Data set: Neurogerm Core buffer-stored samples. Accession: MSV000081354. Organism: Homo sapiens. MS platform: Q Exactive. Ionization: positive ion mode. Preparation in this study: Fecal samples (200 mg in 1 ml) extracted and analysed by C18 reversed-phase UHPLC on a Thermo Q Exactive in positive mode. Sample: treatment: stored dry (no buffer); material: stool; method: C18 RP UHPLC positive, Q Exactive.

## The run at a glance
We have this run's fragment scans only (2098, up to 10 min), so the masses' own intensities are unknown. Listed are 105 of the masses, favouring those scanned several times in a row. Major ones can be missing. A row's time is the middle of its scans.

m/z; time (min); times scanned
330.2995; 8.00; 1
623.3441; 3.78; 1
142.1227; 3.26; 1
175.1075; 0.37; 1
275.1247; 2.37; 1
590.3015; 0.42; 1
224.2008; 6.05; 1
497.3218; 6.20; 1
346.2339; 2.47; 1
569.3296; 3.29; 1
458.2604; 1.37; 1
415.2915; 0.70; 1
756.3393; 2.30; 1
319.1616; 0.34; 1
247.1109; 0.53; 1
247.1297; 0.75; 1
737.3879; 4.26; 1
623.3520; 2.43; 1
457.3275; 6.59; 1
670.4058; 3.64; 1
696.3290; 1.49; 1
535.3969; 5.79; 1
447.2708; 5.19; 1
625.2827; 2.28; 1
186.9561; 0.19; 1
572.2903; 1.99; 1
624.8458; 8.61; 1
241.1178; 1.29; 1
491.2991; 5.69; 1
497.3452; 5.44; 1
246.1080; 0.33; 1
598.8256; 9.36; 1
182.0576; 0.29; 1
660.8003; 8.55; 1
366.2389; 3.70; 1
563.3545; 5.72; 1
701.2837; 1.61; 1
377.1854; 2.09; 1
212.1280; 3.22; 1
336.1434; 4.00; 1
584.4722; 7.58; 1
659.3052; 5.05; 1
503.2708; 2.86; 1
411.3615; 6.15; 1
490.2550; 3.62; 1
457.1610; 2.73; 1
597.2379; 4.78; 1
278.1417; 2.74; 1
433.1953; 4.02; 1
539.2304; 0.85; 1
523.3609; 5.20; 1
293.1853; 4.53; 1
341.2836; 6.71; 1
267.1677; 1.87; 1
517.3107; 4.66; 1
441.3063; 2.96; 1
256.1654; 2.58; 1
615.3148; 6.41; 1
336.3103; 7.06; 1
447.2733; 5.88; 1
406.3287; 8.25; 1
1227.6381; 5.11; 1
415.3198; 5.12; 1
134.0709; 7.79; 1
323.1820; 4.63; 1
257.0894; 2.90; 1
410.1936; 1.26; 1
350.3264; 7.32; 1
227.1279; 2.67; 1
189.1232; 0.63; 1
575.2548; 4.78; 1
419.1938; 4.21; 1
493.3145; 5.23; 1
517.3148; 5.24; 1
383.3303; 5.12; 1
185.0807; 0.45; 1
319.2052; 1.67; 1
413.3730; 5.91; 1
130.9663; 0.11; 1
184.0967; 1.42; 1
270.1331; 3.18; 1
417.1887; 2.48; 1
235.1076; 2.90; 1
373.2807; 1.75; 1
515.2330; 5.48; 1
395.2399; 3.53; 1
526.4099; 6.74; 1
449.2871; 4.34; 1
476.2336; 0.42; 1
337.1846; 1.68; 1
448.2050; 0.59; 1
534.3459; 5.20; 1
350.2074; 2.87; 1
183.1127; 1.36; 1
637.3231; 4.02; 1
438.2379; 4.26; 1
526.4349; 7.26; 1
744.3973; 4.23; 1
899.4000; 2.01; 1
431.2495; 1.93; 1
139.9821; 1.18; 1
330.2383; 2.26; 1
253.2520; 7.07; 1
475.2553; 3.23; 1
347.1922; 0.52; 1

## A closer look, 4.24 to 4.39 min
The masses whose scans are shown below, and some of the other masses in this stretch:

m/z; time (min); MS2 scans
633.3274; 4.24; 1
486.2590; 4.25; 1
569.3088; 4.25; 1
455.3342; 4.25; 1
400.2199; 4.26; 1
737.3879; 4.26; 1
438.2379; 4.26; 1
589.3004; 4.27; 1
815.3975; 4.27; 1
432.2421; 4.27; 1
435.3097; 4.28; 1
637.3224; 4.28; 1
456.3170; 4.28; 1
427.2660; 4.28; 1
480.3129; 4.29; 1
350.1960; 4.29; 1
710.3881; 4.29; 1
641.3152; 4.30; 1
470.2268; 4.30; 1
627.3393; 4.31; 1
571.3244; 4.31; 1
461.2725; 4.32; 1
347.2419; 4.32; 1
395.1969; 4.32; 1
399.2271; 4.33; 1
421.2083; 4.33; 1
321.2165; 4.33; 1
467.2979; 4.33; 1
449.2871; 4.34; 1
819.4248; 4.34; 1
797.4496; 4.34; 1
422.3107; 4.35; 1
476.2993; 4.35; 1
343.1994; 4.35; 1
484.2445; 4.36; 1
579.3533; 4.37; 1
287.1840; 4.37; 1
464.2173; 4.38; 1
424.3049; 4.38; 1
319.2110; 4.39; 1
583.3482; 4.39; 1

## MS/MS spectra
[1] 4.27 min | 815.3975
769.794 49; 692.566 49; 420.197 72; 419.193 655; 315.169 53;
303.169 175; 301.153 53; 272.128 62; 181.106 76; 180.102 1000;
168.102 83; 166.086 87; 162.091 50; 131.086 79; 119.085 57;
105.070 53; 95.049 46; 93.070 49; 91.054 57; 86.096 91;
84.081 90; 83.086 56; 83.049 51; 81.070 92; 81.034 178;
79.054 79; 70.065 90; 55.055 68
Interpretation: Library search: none. No formula scored well. Small ions: 131.086 C10H11+, 119.085 C9H11+, 105.070 C8H9+, 91.054 C7H7+, 86.096 C5H12N+, 84.081 C5H10N+, 83.086 C6H11+, 81.070 C6H9+, 79.054 C6H7+, 70.065 C4H8N+, 55.055 C4H7+.

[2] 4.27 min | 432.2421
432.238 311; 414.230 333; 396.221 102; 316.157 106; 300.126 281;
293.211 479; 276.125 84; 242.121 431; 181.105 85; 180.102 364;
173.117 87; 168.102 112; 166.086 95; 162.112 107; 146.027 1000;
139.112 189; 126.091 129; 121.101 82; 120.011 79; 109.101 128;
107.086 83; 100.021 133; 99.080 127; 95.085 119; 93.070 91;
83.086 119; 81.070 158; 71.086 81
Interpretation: Likely formula C21H37NO6S ([M+H]+, ion C21H38NO6S+). A better scan would help confirm this. (p = 0.77).
Possible structures for C21H37NO6S [M+H]+ (probability): CCCCCC(O)C(C=CC(=O)CCCCCCCC(=O)O)SCC(N)C(=O)O (in silico) 0.09; CCCCCC1OC1C(CC(=O)CCCCCCCC(=O)O)SCC(N)C(=O)O (in silico) 0.05; something else 0.86
Assigned peaks: m/z 71.086 C5H11+; m/z 81.070 C6H9+; m/z 83.086 C6H11+; m/z 93.070 C7H9+; m/z 95.085 C7H11+; m/z 99.080 C6H11O+; m/z 100.021 C4H6NS+; m/z 107.086 C8H11+; m/z 109.101 C8H13+; m/z 120.011 C3H6NO2S+; m/z 121.101 C9H13+; m/z 126.091 C7H12NO+; m/z 139.112 C9H15O+; m/z 146.027 C5H8NO2S+; m/z 162.112 C7H16NO3+; m/z 166.086 C9H12NO2+; m/z 168.102 C9H14NO2+; m/z 173.117 C9H17O3+; m/z 180.102 C10H14NO2+; m/z 242.121 C12H20NO2S+; m/z 276.125 C12H22NO4S+; m/z 293.211 C18H29O3+; m/z 300.126 C14H22NO4S+; m/z 316.157 C15H26NO4S+; m/z 396.221 C21H34NO4S+; m/z 414.230 C21H36NO5S+; m/z 432.238 C21H38NO6S+ precursor

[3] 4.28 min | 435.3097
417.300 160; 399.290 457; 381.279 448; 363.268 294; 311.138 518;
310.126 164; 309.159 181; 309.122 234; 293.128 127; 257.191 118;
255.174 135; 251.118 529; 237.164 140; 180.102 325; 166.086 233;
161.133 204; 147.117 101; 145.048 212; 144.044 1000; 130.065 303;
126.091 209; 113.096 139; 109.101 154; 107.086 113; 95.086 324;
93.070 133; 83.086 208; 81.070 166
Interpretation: Ion formula probably C26H43O5+. Much of the strong signal is not assigned to this ion.

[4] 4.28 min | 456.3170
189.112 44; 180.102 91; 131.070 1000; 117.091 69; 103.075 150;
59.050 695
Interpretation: Likely formula C21H42O9 ([M+NH4]+, ion C21H46NO9+). A better scan would help confirm this. (p = 0.78).
Possible structures for C21H42O9 [M+NH4]+ (probability): CC(O)COC(C)COC(C)COC(C)COC(C)COC(C)COC(C)C(=O)O (in silico) 0.11; CC(O)COC(C)COC(C)COC(C)COC(C)COC(C)COCCC(=O)O 0.03; something else 0.86
Assigned peaks: m/z 59.050 C3H7O+; m/z 103.075 C5H11O2+; m/z 117.091 C6H13O2+; m/z 131.070 C6H11O3+; m/z 180.102 C10H14NO2+; m/z 189.112 C9H17O4+

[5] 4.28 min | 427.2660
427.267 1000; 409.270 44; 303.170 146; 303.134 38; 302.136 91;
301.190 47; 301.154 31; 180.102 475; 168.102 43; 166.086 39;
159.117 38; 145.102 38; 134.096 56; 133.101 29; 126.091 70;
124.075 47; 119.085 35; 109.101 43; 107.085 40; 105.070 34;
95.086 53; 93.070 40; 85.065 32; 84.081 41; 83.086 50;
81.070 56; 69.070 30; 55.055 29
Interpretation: Composition C21H40NaO7+; not identified further. This ion alone may not settle the call.

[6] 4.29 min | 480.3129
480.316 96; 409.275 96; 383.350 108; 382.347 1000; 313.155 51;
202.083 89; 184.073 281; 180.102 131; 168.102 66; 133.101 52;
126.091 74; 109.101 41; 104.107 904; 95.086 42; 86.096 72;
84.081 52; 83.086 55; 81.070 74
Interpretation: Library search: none. Candidate ion formulas, none certain: C27H46NO4S+, score 0.65. Top candidate: [M+H]+ of C27H45NO4S. Under C27H46NO4S+: assigned ions: 409.275 C24H41O3S+, 382.347 C27H44N+, 180.102 C10H14NO2+, 168.102 C9H14NO2+, 133.101 C10H13+, 126.091 C7H12NO+, 109.101 C8H13+, 104.107 C5H14NO+, 95.086 C7H11+, 86.096 C5H12N+, 84.081 C5H10N+, 83.086 C6H11+, 81.070 C6H9+.

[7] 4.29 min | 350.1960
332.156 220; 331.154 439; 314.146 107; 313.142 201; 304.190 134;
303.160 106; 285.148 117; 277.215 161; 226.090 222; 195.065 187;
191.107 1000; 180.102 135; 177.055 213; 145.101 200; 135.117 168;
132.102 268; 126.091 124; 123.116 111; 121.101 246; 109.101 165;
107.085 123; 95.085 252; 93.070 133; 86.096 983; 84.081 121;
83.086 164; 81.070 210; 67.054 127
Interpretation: Likely formula C19H27NO5 ([M+H]+, ion C19H28NO5+). (p = 0.79).
Assigned peaks: m/z 67.054 C5H7+; m/z 81.070 C6H9+; m/z 83.086 C6H11+; m/z 84.081 C5H10N+; m/z 86.096 C5H12N+; m/z 93.070 C7H9+; m/z 95.085 C7H11+; m/z 107.085 C8H11+; m/z 109.101 C8H13+; m/z 121.101 C9H13+; m/z 123.116 C9H15+; m/z 126.091 C7H12NO+; m/z 132.102 C6H14NO2+; m/z 135.117 C10H15+; m/z 145.101 C11H13+; m/z 177.055 C10H9O3+; m/z 180.102 C10H14NO2+; m/z 191.107 C12H15O2+; m/z 195.065 C10H11O4+; m/z 285.148 C18H21O3+; m/z 303.160 C18H23O4+; m/z 304.190 C18H26NO3+

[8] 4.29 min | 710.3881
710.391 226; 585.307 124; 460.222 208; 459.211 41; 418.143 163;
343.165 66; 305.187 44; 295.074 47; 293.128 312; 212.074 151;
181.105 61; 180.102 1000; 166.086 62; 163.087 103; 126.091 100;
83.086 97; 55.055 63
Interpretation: Ion formula probably C41H52N5O6+. A better scan would help confirm this. (p = 0.68).
Assigned peaks: m/z 55.055 C4H7+; m/z 83.086 C6H11+; m/z 126.091 C7H12NO+; m/z 163.087 C9H11N2O+; m/z 166.086 C9H12NO2+; m/z 180.102 C10H14NO2+; m/z 293.128 C18H17N2O2+; m/z 295.074 C21H11O2+; m/z 305.187 C17H25N2O3+; m/z 343.165 C19H23N2O4+; m/z 418.143 C28H20NO3+; m/z 460.222 C27H30N3O4+; m/z 585.307 C34H41N4O5+; m/z 710.391 C41H52N5O6+ precursor

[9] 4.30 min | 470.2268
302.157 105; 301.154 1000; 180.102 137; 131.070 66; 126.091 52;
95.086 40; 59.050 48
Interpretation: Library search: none. Candidate ion formulas, none certain: C25H32N3O6+, score 0.19.

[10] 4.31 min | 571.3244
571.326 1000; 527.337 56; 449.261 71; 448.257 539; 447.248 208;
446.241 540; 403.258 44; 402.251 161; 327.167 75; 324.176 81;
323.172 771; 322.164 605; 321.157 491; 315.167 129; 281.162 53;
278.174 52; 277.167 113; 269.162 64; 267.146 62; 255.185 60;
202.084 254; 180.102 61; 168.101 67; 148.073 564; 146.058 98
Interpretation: Ion formula probably C32H44N4NaO4+. (p = 0.66).
Assigned peaks: m/z 146.058 C7H9NNaO+; m/z 148.073 C7H11NNaO+; m/z 168.101 C9H14NO2+; m/z 180.102 C10H14NO2+; m/z 202.084 C10H13NNaO2+; m/z 255.185 C17H23N2+; m/z 315.167 C16H24N2NaO3+; m/z 327.167 C17H24N2NaO3+; m/z 402.251 C24H33N3NaO+; m/z 447.248 C25H34N3NaO3+•; m/z 527.337 C31H44N4NaO2+; m/z 571.326 C32H44N4NaO4+ precursor

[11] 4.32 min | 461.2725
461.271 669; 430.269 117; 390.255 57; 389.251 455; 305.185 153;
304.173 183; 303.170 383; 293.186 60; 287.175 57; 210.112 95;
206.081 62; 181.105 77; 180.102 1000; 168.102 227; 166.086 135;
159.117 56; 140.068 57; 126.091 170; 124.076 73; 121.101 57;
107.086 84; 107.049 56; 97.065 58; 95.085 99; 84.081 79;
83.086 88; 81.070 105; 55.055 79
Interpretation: Elutes with scan 4, and together they fit one molecule, C21H42O9, as [M+NH4]+ there and [M+Na]+ here. The ion is then C21H42NaO9+.

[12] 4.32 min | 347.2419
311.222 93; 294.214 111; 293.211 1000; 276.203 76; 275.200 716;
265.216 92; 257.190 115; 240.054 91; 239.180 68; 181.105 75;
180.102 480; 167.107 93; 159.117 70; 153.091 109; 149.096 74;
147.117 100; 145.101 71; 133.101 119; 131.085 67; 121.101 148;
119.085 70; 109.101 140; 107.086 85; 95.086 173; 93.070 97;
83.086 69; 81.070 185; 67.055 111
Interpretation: Likely formula C18H34O6 ([M+H]+, ion C18H35O6+). (p = 0.99).
Assigned peaks: m/z 67.055 C5H7+; m/z 81.070 C6H9+; m/z 83.086 C6H11+; m/z 93.070 C7H9+; m/z 95.086 C7H11+; m/z 107.086 C8H11+; m/z 109.101 C8H13+; m/z 119.085 C9H11+; m/z 121.101 C9H13+; m/z 131.085 C10H11+; m/z 133.101 C10H13+; m/z 145.101 C11H13+; m/z 147.117 C11H15+; m/z 149.096 C10H13O+; m/z 153.091 C9H13O2+; m/z 159.117 C12H15+; m/z 167.107 C10H15O2+; m/z 257.190 C18H25O+; m/z 265.216 C17H29O2+; m/z 275.200 C18H27O2+; m/z 293.211 C18H29O3+; m/z 311.222 C18H31O4+

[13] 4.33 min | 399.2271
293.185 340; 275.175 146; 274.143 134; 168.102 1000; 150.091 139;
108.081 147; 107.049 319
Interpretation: Likely formula C23H30N2O4 ([M+H]+, ion C23H31N2O4+). (p = 0.85).
Assigned peaks: m/z 107.049 C7H7O+; m/z 108.081 C7H10N+; m/z 150.091 C9H12NO+; m/z 168.102 C9H14NO2+; m/z 274.143 C16H20NO3+; m/z 275.175 C16H23N2O2+; m/z 293.185 C16H25N2O3+

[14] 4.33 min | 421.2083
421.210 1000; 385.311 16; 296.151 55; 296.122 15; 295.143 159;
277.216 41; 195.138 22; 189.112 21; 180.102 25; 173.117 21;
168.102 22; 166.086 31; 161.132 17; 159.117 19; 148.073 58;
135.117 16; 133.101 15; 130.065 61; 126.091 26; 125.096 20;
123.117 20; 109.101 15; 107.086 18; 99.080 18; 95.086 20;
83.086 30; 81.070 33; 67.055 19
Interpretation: Elutes with scan 13, and together they fit one molecule, C23H30N2O4, as [M+H]+ there and [M+Na]+ here. The ion is then C23H30N2NaO4+.
Assigned peaks: m/z 67.055 C5H7+; m/z 81.070 C6H9+; m/z 83.086 C6H11+; m/z 95.086 C7H11+; m/z 99.080 C6H11O+; m/z 107.086 C8H11+; m/z 109.101 C8H13+; m/z 123.117 C9H15+; m/z 125.096 C8H13O+; m/z 126.091 C7H12NO+; m/z 130.065 C9H8N+; m/z 133.101 C10H13+; m/z 135.117 C10H15+; m/z 148.073 C7H11NNaO+; m/z 159.117 C12H15+; m/z 161.132 C12H17+; m/z 166.086 C9H12NO2+; m/z 168.102 C9H14NO2+; m/z 173.117 C9H17O3+; m/z 180.102 C10H14NO2+; m/z 189.112 C9H17O4+; m/z 195.138 C12H19O2+; m/z 295.143 C18H19N2O2+; m/z 421.210 C23H30N2NaO4+ precursor

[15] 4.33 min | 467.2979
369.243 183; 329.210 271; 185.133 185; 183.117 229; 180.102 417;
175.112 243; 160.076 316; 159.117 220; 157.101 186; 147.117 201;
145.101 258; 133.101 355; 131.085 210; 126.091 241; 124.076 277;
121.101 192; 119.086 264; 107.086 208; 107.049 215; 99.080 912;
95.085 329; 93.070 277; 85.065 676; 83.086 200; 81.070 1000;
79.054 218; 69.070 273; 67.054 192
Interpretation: Ion formula probably C26H43O7+. (p = 0.81).
Assigned peaks: m/z 67.054 C5H7+; m/z 69.070 C5H9+; m/z 79.054 C6H7+; m/z 81.070 C6H9+; m/z 83.086 C6H11+; m/z 85.065 C5H9O+; m/z 93.070 C7H9+; m/z 95.085 C7H11+; m/z 99.080 C6H11O+; m/z 107.049 C7H7O+; m/z 107.086 C8H11+; m/z 119.086 C9H11+; m/z 121.101 C9H13+; m/z 131.085 C10H11+; m/z 133.101 C10H13+; m/z 145.101 C11H13+; m/z 147.117 C11H15+; m/z 157.101 C12H13+; m/z 159.117 C12H15+; m/z 175.112 C12H15O+; m/z 183.117 C14H15+; m/z 185.133 C14H17+; m/z 369.243 C24H33O3+

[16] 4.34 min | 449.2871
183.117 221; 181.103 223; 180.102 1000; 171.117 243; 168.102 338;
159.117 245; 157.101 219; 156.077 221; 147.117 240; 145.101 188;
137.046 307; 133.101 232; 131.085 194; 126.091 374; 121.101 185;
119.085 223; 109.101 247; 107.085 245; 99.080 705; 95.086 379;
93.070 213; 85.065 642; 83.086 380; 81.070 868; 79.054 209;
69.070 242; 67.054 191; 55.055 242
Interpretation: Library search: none. No formula scored well. Small ions: 171.117 C13H15+, 159.117 C12H15+, 157.101 C12H13+, 147.117 C11H15+, 145.101 C11H13+, 133.101 C10H13+, 131.085 C10H11+, 121.101 C9H13+, 119.085 C9H11+, 109.101 C8H13+, 107.085 C8H11+, 95.086 C7H11+, 93.070 C7H9+, 83.086 C6H11+, 81.070 C6H9+, 79.054 C6H7+, 69.070 C5H9+, 67.054 C5H7+, 55.055 C4H7+.

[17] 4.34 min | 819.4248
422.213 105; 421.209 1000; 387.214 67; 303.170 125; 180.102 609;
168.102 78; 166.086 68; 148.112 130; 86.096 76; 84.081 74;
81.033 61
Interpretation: Elutes with scan 13, and the two masses fit one molecule, C23H30N2O4, as [M+H]+ there and [2M+Na]+ here. Going by this scan only: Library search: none. No formula scored well. Small ions: 148.112 C10H14N+, 86.096 C5H12N+, 84.081 C5H10N+.

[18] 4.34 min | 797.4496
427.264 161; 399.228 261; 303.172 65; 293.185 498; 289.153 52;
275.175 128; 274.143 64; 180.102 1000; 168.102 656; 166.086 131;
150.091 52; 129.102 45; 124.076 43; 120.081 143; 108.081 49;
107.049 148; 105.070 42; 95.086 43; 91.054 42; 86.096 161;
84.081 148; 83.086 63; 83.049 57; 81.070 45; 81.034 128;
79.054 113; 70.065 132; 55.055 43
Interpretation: Comes out with scan 13, and together they fit one molecule, C23H30N2O4, as [M+H]+ there and [2M+H]+ here. Going by this scan only: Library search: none. No formula scored well. Small ions: 120.081 C8H10N+, 107.049 C7H7O+, 86.096 C5H12N+, 84.081 C5H10N+, 83.086 C6H11+, 81.034 C5H5O+, 79.054 C6H7+, 70.065 C4H8N+. Commonly read as 86.096 (leucine or isoleucine immonium), though other structures fit.

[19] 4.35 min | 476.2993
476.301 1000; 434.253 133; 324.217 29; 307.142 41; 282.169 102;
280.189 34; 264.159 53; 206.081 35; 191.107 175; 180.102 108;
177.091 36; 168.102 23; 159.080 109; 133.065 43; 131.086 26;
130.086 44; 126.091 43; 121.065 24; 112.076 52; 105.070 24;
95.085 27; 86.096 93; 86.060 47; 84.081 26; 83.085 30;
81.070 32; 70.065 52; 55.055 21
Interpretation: Tentatively COCCc1ccc(OCC(O)CN(CC(O)COc2ccc(CCOC)cc2)C(C)C)cc1 (C27H41NO6, [M+H]+). (p = 0.58).
Possible structures for C27H41NO6 [M+H]+ (probability): COCCc1ccc(OCC(O)CN(CC(O)COc2ccc(CCOC)cc2)C(C)C)cc1 0.58; something else 0.42
Assigned peaks: m/z 55.055 C4H7+; m/z 70.065 C4H8N+; m/z 81.070 C6H9+; m/z 83.085 C6H11+; m/z 84.081 C5H10N+; m/z 86.060 C4H8NO+; m/z 86.096 C5H12N+; m/z 95.085 C7H11+; m/z 105.070 C8H9+; m/z 112.076 C6H10NO+; m/z 121.065 C8H9O+; m/z 126.091 C7H12NO+; m/z 130.086 C6H12NO2+; m/z 131.086 C10H11+; m/z 133.065 C9H9O+; m/z 159.080 C11H11O+; m/z 168.102 C9H14NO2+; m/z 177.091 C11H13O2+; m/z 180.102 C10H14NO2+; m/z 191.107 C12H15O2+; m/z 206.081 C11H12NO3+; m/z 264.159 C15H22NO3+; m/z 280.189 C16H26NO3+; m/z 282.169 C15H24NO4+; m/z 307.142 C16H21NO5+•; m/z 324.217 C18H30NO4+; m/z 434.253 C24H36NO6+; m/z 476.301 C27H42NO6+ precursor

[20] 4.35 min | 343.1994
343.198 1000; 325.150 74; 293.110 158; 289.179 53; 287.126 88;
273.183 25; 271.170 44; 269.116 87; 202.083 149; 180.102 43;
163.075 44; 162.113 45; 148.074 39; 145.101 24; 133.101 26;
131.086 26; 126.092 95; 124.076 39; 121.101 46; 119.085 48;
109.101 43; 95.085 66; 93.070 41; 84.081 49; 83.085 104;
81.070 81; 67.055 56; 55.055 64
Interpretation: Ion formula probably C18H28N2NaO3+. This ion alone may not settle the call. (p = 0.79).
Assigned peaks: m/z 55.055 C4H7+; m/z 67.055 C5H7+; m/z 81.070 C6H9+; m/z 83.085 C6H11+; m/z 84.081 C5H10N+; m/z 93.070 C7H9+; m/z 95.085 C7H11+; m/z 109.101 C8H13+; m/z 119.085 C9H11+; m/z 121.101 C9H13+; m/z 124.076 C7H10NO+; m/z 126.092 C7H12NO+; m/z 131.086 C10H11+; m/z 133.101 C10H13+; m/z 145.101 C11H13+; m/z 162.113 C7H16NO3+; m/z 163.075 C10H11O2+; m/z 180.102 C10H14NO2+; m/z 202.083 C10H13NNaO2+; m/z 269.116 C15H18NaO3+; m/z 271.170 C18H23O2+; m/z 273.183 C16H26NaO2+; m/z 289.179 C18H25O3+; m/z 343.198 C18H28N2NaO3+ precursor

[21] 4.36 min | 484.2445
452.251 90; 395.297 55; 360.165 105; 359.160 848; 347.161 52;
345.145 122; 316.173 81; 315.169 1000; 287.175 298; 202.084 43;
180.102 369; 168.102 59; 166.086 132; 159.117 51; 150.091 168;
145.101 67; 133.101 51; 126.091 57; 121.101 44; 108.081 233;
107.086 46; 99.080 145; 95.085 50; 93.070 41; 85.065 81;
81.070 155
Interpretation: Likely formula C26H33N3O6 ([M+H]+, ion C26H34N3O6+). (p = 0.72).
Assigned peaks: m/z 81.070 C6H9+; m/z 85.065 C5H9O+; m/z 93.070 C7H9+; m/z 95.085 C7H11+; m/z 99.080 C6H11O+; m/z 107.086 C8H11+; m/z 108.081 C7H10N+; m/z 121.101 C9H13+; m/z 126.091 C7H12NO+; m/z 133.101 C10H13+; m/z 145.101 C11H13+; m/z 150.091 C9H12NO+; m/z 159.117 C12H15+; m/z 166.086 C9H12NO2+; m/z 168.102 C9H14NO2+; m/z 180.102 C10H14NO2+; m/z 287.175 C17H23N2O2+; m/z 315.169 C18H23N2O3+; m/z 345.145 C18H21N2O5+; m/z 347.161 C18H23N2O5+; m/z 359.160 C19H23N2O5+

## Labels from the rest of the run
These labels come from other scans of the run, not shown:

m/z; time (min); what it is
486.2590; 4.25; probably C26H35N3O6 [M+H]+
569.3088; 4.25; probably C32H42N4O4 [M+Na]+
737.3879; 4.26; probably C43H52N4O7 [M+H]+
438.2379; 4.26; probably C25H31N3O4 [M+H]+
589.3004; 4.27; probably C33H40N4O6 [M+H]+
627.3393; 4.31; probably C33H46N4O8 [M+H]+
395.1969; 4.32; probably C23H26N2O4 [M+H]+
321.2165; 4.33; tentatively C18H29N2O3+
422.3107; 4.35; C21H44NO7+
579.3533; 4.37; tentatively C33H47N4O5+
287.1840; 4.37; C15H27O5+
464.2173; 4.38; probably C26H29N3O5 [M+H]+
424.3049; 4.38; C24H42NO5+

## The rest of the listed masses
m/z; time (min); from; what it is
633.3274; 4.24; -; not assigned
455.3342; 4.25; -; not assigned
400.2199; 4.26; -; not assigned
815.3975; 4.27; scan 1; not assigned
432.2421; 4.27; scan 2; probably C21H37NO6S [M+H]+
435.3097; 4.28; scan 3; tentatively C26H43O5+ (the spectrum may be mixed)
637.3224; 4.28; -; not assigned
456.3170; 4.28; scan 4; probably C21H42O9 [M+NH4]+
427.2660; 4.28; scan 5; probably C21H40NaO7+
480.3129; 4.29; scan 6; not assigned
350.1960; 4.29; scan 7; probably C19H27NO5 [M+H]+
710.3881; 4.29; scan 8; tentatively C41H52N5O6+
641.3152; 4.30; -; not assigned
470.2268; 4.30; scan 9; not assigned
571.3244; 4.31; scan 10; tentatively C32H44N4NaO4+
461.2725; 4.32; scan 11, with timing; probably [M+Na]+ of the molecule that gives 456.3170 (C21H42O9)
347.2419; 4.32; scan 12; probably C18H34O6 [M+H]+
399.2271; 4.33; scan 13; probably C23H30N2O4 [M+H]+
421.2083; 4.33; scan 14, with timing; probably [M+Na]+ of the molecule that gives 399.2271 (C23H30N2O4)
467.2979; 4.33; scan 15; tentatively C26H43O7+
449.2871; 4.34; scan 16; not assigned
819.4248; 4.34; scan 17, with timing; probably [2M+Na]+ of the molecule that gives 399.2271 (C23H30N2O4)
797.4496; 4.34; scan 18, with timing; probably [2M+H]+ of the molecule that gives 399.2271 (C23H30N2O4)
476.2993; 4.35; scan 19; tentatively COCCc1ccc(OCC(O)CN(CC(O)COc2ccc(CCOC)cc2)C(C)C)cc1, C27H41NO6 [M+H]+
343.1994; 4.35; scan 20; tentatively C18H28N2NaO3+
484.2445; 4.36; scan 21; probably C26H33N3O6 [M+H]+
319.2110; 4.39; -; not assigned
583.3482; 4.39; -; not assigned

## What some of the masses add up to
- At 4.28 min, 2 masses probably come from one molecule, C21H42O9: 456.3170 [M+NH4]+ and 461.2725 [M+Na]+.
- At 4.33 min, 4 masses probably come from one molecule, C23H30N2O4: 399.2271 [M+H]+, 421.2083 [M+Na]+, 797.4496 [2M+H]+ and 819.4248 [2M+Na]+.